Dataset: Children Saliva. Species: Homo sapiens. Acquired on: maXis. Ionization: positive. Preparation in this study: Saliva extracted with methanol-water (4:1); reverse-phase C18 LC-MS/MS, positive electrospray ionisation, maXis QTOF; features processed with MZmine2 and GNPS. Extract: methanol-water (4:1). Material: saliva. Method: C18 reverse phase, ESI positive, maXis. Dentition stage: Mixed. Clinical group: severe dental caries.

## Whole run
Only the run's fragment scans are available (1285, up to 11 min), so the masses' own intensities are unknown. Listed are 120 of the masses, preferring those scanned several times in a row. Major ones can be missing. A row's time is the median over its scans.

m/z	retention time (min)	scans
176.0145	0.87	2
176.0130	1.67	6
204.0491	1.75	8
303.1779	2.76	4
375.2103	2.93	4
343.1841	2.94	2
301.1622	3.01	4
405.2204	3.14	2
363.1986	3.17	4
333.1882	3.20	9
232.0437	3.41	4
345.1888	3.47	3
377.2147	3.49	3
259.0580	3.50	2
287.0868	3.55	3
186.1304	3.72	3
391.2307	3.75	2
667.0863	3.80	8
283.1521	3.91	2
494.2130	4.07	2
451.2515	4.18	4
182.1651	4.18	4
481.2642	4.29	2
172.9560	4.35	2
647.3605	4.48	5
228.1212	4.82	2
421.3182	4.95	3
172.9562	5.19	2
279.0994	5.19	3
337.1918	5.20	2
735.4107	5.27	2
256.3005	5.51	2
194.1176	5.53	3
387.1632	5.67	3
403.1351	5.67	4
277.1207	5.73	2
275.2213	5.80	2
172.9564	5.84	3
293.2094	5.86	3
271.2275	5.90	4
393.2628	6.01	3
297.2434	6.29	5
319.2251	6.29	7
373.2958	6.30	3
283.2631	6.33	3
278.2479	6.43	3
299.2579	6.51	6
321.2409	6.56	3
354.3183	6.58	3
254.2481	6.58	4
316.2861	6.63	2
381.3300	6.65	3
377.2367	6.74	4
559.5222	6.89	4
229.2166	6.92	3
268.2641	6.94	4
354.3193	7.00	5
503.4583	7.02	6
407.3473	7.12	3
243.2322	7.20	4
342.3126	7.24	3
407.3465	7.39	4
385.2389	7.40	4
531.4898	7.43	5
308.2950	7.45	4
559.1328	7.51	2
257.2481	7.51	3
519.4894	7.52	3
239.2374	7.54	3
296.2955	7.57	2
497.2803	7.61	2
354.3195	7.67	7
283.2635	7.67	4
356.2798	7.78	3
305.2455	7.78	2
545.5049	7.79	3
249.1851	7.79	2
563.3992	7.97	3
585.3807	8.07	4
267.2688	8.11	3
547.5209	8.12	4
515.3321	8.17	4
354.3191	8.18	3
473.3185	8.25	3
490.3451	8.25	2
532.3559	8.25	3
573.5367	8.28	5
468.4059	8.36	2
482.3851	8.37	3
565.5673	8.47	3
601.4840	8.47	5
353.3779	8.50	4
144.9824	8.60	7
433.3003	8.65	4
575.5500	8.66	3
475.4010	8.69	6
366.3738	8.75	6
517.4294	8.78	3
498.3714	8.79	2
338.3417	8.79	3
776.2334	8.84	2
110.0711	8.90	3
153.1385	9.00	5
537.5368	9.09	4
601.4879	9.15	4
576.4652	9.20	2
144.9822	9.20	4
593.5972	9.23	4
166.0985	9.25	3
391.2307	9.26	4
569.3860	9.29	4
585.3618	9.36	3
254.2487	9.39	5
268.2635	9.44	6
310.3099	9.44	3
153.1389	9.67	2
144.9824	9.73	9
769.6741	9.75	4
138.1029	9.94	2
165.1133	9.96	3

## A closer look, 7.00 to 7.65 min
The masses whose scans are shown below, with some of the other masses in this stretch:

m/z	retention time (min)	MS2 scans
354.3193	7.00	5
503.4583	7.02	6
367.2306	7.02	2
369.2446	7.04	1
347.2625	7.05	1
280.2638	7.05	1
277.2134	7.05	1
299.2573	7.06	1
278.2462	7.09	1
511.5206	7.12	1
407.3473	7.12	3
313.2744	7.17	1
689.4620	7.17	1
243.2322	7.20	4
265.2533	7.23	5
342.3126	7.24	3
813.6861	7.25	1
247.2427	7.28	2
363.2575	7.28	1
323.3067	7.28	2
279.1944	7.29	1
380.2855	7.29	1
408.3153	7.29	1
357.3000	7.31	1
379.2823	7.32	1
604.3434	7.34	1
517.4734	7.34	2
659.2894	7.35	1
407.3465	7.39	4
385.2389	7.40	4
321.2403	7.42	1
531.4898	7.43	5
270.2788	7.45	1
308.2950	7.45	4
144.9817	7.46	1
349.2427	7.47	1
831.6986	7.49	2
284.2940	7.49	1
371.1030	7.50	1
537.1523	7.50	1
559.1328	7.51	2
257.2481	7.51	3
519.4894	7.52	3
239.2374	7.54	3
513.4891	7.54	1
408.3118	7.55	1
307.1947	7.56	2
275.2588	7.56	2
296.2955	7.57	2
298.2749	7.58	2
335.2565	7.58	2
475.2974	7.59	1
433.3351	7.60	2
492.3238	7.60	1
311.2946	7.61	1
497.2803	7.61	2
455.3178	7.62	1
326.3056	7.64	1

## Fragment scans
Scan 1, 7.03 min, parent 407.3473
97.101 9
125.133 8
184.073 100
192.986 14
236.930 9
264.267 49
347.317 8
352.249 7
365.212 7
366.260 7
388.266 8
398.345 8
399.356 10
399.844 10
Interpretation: Low-mass fragments fit 125.133 C9H17+, 97.101 C7H13+. No formula scored well. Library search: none.

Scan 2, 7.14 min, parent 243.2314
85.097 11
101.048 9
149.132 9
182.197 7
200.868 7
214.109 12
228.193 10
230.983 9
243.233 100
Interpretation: The ion is C15H31O2+. This scan alone may not settle the call.

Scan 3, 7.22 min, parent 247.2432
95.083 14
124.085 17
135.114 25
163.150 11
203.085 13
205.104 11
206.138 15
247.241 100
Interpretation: Best ion formula, uncertain: C18H31+. May be an in-source fragment.

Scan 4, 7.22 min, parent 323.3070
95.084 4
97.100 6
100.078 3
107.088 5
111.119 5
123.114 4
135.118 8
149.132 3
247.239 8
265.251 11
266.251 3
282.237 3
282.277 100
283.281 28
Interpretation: Low-mass fragments fit 135.118 C10H15+, 97.100 C7H13+. Candidate ion formulas, none certain: C20H39N2O+ 0.42. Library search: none.

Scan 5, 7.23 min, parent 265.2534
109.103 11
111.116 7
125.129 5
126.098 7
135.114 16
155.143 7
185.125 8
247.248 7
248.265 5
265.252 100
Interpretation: Peaks explained: 155.143 C10H19O+, 111.116 C8H15+. Best ion formula, uncertain: C18H33O+.

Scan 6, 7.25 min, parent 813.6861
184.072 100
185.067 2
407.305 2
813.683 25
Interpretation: Lipid: SM 42:2;O2 (C47H93N2O6P, [M+H]+).

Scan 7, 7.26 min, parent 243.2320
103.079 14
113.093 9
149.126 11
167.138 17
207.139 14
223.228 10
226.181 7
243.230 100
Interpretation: Best ion formula, uncertain: C15H31O2+.

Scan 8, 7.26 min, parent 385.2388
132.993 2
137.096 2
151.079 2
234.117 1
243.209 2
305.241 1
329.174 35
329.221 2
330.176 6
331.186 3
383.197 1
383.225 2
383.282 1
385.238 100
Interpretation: Neutral losses: C4H8 to 329.174. Best ion formula, uncertain: C24H33O4+. This scan alone may not settle the call.

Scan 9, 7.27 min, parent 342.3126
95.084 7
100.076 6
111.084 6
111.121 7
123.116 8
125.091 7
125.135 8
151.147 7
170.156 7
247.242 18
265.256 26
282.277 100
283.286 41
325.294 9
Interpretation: Candidate ion formulas, none certain: C19H40N3O2+ 0.11. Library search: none.

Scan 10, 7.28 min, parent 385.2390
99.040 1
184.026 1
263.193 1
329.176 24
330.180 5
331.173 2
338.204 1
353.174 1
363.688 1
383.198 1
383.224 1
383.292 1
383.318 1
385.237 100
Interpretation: Neutral losses: C4H8 to 329.176. Best ion formula, uncertain: C24H33O4+. This scan alone may not settle the call.

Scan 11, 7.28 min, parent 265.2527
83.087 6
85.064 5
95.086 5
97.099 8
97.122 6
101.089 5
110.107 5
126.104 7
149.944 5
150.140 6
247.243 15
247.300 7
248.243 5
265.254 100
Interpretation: Fragment formulas: 247.243 C18H31+, 95.086 C7H11+. Best ion formula, uncertain: C18H33O+. May be an in-source fragment.

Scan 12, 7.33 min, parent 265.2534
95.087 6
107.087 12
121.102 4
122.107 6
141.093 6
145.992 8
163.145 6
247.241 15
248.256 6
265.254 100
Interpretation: Neutral losses: H2O to 247.241. Assigned product ions: 247.241 C18H31+, 121.102 C9H13+. The ion is C18H33O+. May be an in-source fragment.

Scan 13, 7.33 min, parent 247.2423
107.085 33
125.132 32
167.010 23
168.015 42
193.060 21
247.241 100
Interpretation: Best ion formula, uncertain: C18H31+. May be an in-source fragment.

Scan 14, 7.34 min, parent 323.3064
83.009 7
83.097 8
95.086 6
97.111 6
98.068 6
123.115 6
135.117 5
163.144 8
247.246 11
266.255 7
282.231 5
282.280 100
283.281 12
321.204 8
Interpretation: Peaks explained: 282.280 C18H36NO+, 135.117 C10H15+, 95.086 C7H11+. Best ion formula, uncertain: C20H39N2O+.

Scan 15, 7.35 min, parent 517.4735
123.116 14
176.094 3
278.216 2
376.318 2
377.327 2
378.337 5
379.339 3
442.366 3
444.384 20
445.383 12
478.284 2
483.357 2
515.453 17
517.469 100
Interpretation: Low-mass fragments fit 123.116 C9H15+. No formula scored well. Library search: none.

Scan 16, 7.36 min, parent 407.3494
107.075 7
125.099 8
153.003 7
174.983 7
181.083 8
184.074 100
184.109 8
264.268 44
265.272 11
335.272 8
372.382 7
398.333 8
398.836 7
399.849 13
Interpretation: No formula scored well. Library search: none.

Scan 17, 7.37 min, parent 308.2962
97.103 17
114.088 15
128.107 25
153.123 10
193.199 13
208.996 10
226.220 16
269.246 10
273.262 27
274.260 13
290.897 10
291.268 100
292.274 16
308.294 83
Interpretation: Neutral losses: NH3 to 291.268. Fragments: 291.268 C20H35O+, 128.107 C7H14NO+. A weak lead: FA 20:2 amide, C20H37NO, [M+H]+.

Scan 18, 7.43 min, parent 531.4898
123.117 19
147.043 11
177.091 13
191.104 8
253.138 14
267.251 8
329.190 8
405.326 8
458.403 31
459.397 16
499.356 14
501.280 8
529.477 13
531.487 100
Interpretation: Best ion formula, uncertain: C34H63N2O2+. This scan alone may not settle the call.

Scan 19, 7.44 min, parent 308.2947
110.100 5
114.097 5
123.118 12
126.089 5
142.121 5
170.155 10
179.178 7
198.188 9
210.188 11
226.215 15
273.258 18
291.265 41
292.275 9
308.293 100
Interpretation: Neutral losses: H2O + NH3 to 273.258. Best ion formula, uncertain: C20H38NO+. This scan alone may not settle the call.

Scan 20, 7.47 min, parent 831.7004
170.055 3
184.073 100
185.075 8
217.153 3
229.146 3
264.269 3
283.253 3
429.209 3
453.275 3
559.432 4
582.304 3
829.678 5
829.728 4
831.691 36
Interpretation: A weak lead: SM 42:1;O3, C47H95N2O7P, [M+H]+. This scan alone may not settle the call.

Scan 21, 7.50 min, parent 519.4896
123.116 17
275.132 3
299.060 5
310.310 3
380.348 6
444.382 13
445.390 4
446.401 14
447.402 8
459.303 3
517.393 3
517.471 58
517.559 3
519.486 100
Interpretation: Best ion formula, uncertain: C33H63N2O2+. This scan alone may not settle the call.

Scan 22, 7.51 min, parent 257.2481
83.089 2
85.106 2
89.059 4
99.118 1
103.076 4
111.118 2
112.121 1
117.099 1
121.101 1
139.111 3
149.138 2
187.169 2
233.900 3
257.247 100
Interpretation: Fragment formulas: 187.169 C11H23O2+, 139.111 C9H15O+, 121.101 C9H13+, 111.118 C8H15+, 103.076 C5H11O2+. The ion is C16H33O2+.

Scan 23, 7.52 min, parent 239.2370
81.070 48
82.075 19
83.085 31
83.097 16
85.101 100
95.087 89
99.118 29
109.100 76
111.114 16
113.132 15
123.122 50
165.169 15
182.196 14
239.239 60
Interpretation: Low-mass fragments fit 113.132 C8H17+, 85.101 C6H13+, 83.085 C6H11+, 81.070 C6H9+. No formula scored well. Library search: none.

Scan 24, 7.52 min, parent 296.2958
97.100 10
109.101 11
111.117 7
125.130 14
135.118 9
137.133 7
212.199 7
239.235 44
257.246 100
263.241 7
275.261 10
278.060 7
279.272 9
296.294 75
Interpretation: Low-mass fragments fit 137.133 C10H17+, 111.117 C8H15+, 109.101 C8H13+, 97.100 C7H13+. No formula scored well. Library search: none.

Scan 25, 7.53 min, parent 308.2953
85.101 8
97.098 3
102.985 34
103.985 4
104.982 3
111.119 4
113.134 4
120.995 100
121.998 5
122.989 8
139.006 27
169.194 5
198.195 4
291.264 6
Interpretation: Best ion formula, uncertain: C20H38NO+. This scan alone may not settle the call. Some main peaks are unassigned, so the spectrum may be mixed.

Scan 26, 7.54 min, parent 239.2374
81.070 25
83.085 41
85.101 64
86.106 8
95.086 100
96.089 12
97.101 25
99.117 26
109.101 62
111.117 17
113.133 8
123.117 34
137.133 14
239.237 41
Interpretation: Assigned ions: 109.101 C8H13+, 95.086 C7H11+, 85.101 C6H13+. The ion is C16H31O+. Likely class: Fatty Acyls.

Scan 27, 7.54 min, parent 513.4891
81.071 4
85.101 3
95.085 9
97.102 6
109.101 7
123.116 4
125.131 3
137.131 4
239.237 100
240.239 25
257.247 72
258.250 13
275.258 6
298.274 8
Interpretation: Fragment formulas: 257.247 C16H33O2+, 239.237 C16H31O+, 109.101 C8H13+, 95.085 C7H11+. The ion is C32H65O4+.

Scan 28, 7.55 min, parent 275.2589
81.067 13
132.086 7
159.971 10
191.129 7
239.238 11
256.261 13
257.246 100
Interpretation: Neutral losses: 2 H2O to 239.238. Fragment formulas: 257.246 C16H33O2+, 239.238 C16H31O+. Best ion formula, uncertain: C16H35O3+.

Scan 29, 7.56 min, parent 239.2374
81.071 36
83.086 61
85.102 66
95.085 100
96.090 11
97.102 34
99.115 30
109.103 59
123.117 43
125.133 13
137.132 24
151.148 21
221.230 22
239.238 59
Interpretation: Assigned ions: 123.117 C9H15+, 97.102 C7H13+, 95.085 C7H11+, 85.102 C6H13+, 83.086 C6H11+, 81.071 C6H9+. The ion is C16H31O+. Likely class: Fatty Acyls.

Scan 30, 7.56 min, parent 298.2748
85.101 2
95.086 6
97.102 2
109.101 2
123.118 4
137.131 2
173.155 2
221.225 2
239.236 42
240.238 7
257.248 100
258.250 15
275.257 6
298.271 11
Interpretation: Fragments: 257.248 C16H33O2+, 239.236 C16H31O+, 95.086 C7H11+. The ion is C18H36NO2+.

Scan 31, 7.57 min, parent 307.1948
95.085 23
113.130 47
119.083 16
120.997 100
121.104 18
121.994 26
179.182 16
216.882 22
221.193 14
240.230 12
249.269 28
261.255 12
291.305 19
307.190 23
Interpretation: Neutral losses: C3H2O3 to 221.193. The ion is C15H31O4S+. This scan alone may not settle the call. Some main peaks are unassigned, so the spectrum may be mixed.

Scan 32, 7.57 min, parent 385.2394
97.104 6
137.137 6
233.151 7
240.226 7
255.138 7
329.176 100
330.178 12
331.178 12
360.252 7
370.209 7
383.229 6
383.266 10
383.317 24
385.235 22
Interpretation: Neutral losses: C4H8 to 329.176. Best ion formula, uncertain: C24H33O4+. This scan alone may not settle the call.

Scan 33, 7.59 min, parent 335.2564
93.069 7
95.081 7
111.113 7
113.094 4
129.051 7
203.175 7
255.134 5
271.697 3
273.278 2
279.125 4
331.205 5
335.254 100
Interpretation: The ion is C19H36NaO3+. This ion alone may not settle the call.

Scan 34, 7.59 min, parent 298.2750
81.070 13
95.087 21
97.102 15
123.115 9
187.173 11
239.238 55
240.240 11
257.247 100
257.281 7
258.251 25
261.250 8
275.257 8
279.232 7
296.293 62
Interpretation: The ion is C18H36NO2+.

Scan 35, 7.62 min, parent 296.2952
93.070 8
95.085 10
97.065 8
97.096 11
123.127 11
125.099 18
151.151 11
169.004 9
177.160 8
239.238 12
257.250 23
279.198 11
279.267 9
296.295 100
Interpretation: Neutral losses: NH3 to 279.267. Low-mass fragments fit 97.065 C6H9O+, 93.070 C7H9+. No formula scored well. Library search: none.

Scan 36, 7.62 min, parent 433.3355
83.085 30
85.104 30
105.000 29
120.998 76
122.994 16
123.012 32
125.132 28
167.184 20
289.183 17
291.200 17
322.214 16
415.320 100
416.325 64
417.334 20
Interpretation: Low-mass fragments fit 125.132 C9H17+, 83.085 C6H11+. No formula scored well. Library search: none.

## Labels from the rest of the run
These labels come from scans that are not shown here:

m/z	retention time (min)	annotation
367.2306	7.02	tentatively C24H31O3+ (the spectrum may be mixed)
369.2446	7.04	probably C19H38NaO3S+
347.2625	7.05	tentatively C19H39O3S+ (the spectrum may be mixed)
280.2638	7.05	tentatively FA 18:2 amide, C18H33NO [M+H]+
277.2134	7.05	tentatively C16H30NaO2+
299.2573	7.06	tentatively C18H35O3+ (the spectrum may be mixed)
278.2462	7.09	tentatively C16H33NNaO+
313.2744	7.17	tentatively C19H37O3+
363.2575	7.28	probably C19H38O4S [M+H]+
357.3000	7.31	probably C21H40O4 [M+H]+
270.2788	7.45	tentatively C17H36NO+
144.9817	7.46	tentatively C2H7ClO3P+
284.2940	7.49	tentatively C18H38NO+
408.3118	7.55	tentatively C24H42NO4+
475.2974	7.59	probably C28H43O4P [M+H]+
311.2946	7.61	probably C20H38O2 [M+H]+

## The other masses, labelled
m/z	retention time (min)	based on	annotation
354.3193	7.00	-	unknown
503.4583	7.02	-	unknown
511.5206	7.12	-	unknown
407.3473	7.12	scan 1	unknown
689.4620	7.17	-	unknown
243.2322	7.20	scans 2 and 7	probably C15H31O2+
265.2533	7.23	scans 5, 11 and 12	tentatively C18H33O+
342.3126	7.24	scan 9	unknown
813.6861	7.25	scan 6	SM 42:2;O2, C47H93N2O6P [M+H]+
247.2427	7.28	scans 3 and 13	tentatively C18H31+
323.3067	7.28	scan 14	tentatively C20H39N2O+
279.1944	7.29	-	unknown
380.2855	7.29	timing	probably [M+NH4]+ of the molecule that gives 363.2575 (C19H38O4S)
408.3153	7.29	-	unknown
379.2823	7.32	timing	probably [M+Na]+ of the molecule that gives 357.3000 (C21H40O4)
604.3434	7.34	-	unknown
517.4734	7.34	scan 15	unknown
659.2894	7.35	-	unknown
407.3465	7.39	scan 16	unknown
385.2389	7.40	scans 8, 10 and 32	tentatively C24H33O4+
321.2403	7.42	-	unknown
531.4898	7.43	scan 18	tentatively C34H63N2O2+
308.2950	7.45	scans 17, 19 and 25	tentatively FA 20:2 amide, C20H37NO [M+H]+
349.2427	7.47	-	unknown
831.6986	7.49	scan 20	tentatively SM 42:1;O3, C47H95N2O7P [M+H]+
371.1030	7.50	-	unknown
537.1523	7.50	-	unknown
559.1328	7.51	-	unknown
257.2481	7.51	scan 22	probably C16H33O2+
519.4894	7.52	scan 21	tentatively C33H63N2O2+
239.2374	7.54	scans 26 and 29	C16H31O+
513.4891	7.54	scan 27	C32H65O4+
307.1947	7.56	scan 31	probably C15H31O4S+ (the spectrum may be mixed)
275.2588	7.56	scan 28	tentatively C16H35O3+
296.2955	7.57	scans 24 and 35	unknown
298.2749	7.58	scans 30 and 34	C18H36NO2+
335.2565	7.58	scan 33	probably C19H36NaO3+
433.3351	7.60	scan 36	unknown
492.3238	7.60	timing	probably [M+NH4]+ of the molecule that gives 475.2974 (C28H43O4P)
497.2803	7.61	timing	probably [M+Na]+ of the molecule that gives 475.2974 (C28H43O4P)
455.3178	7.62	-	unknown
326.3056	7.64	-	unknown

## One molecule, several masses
- At 7.28 min, 2 masses probably come from one molecule, C19H38O4S: 363.2575 [M+H]+ and 380.2855 [M+NH4]+.
- At 7.31 min, 2 masses probably come from one molecule, C21H40O4: 357.3000 [M+H]+ and 379.2823 [M+Na]+.
- At 7.59 min, 3 masses probably come from one molecule, C28H43O4P: 475.2974 [M+H]+, 497.2803 [M+Na]+ and 492.3238 [M+NH4]+.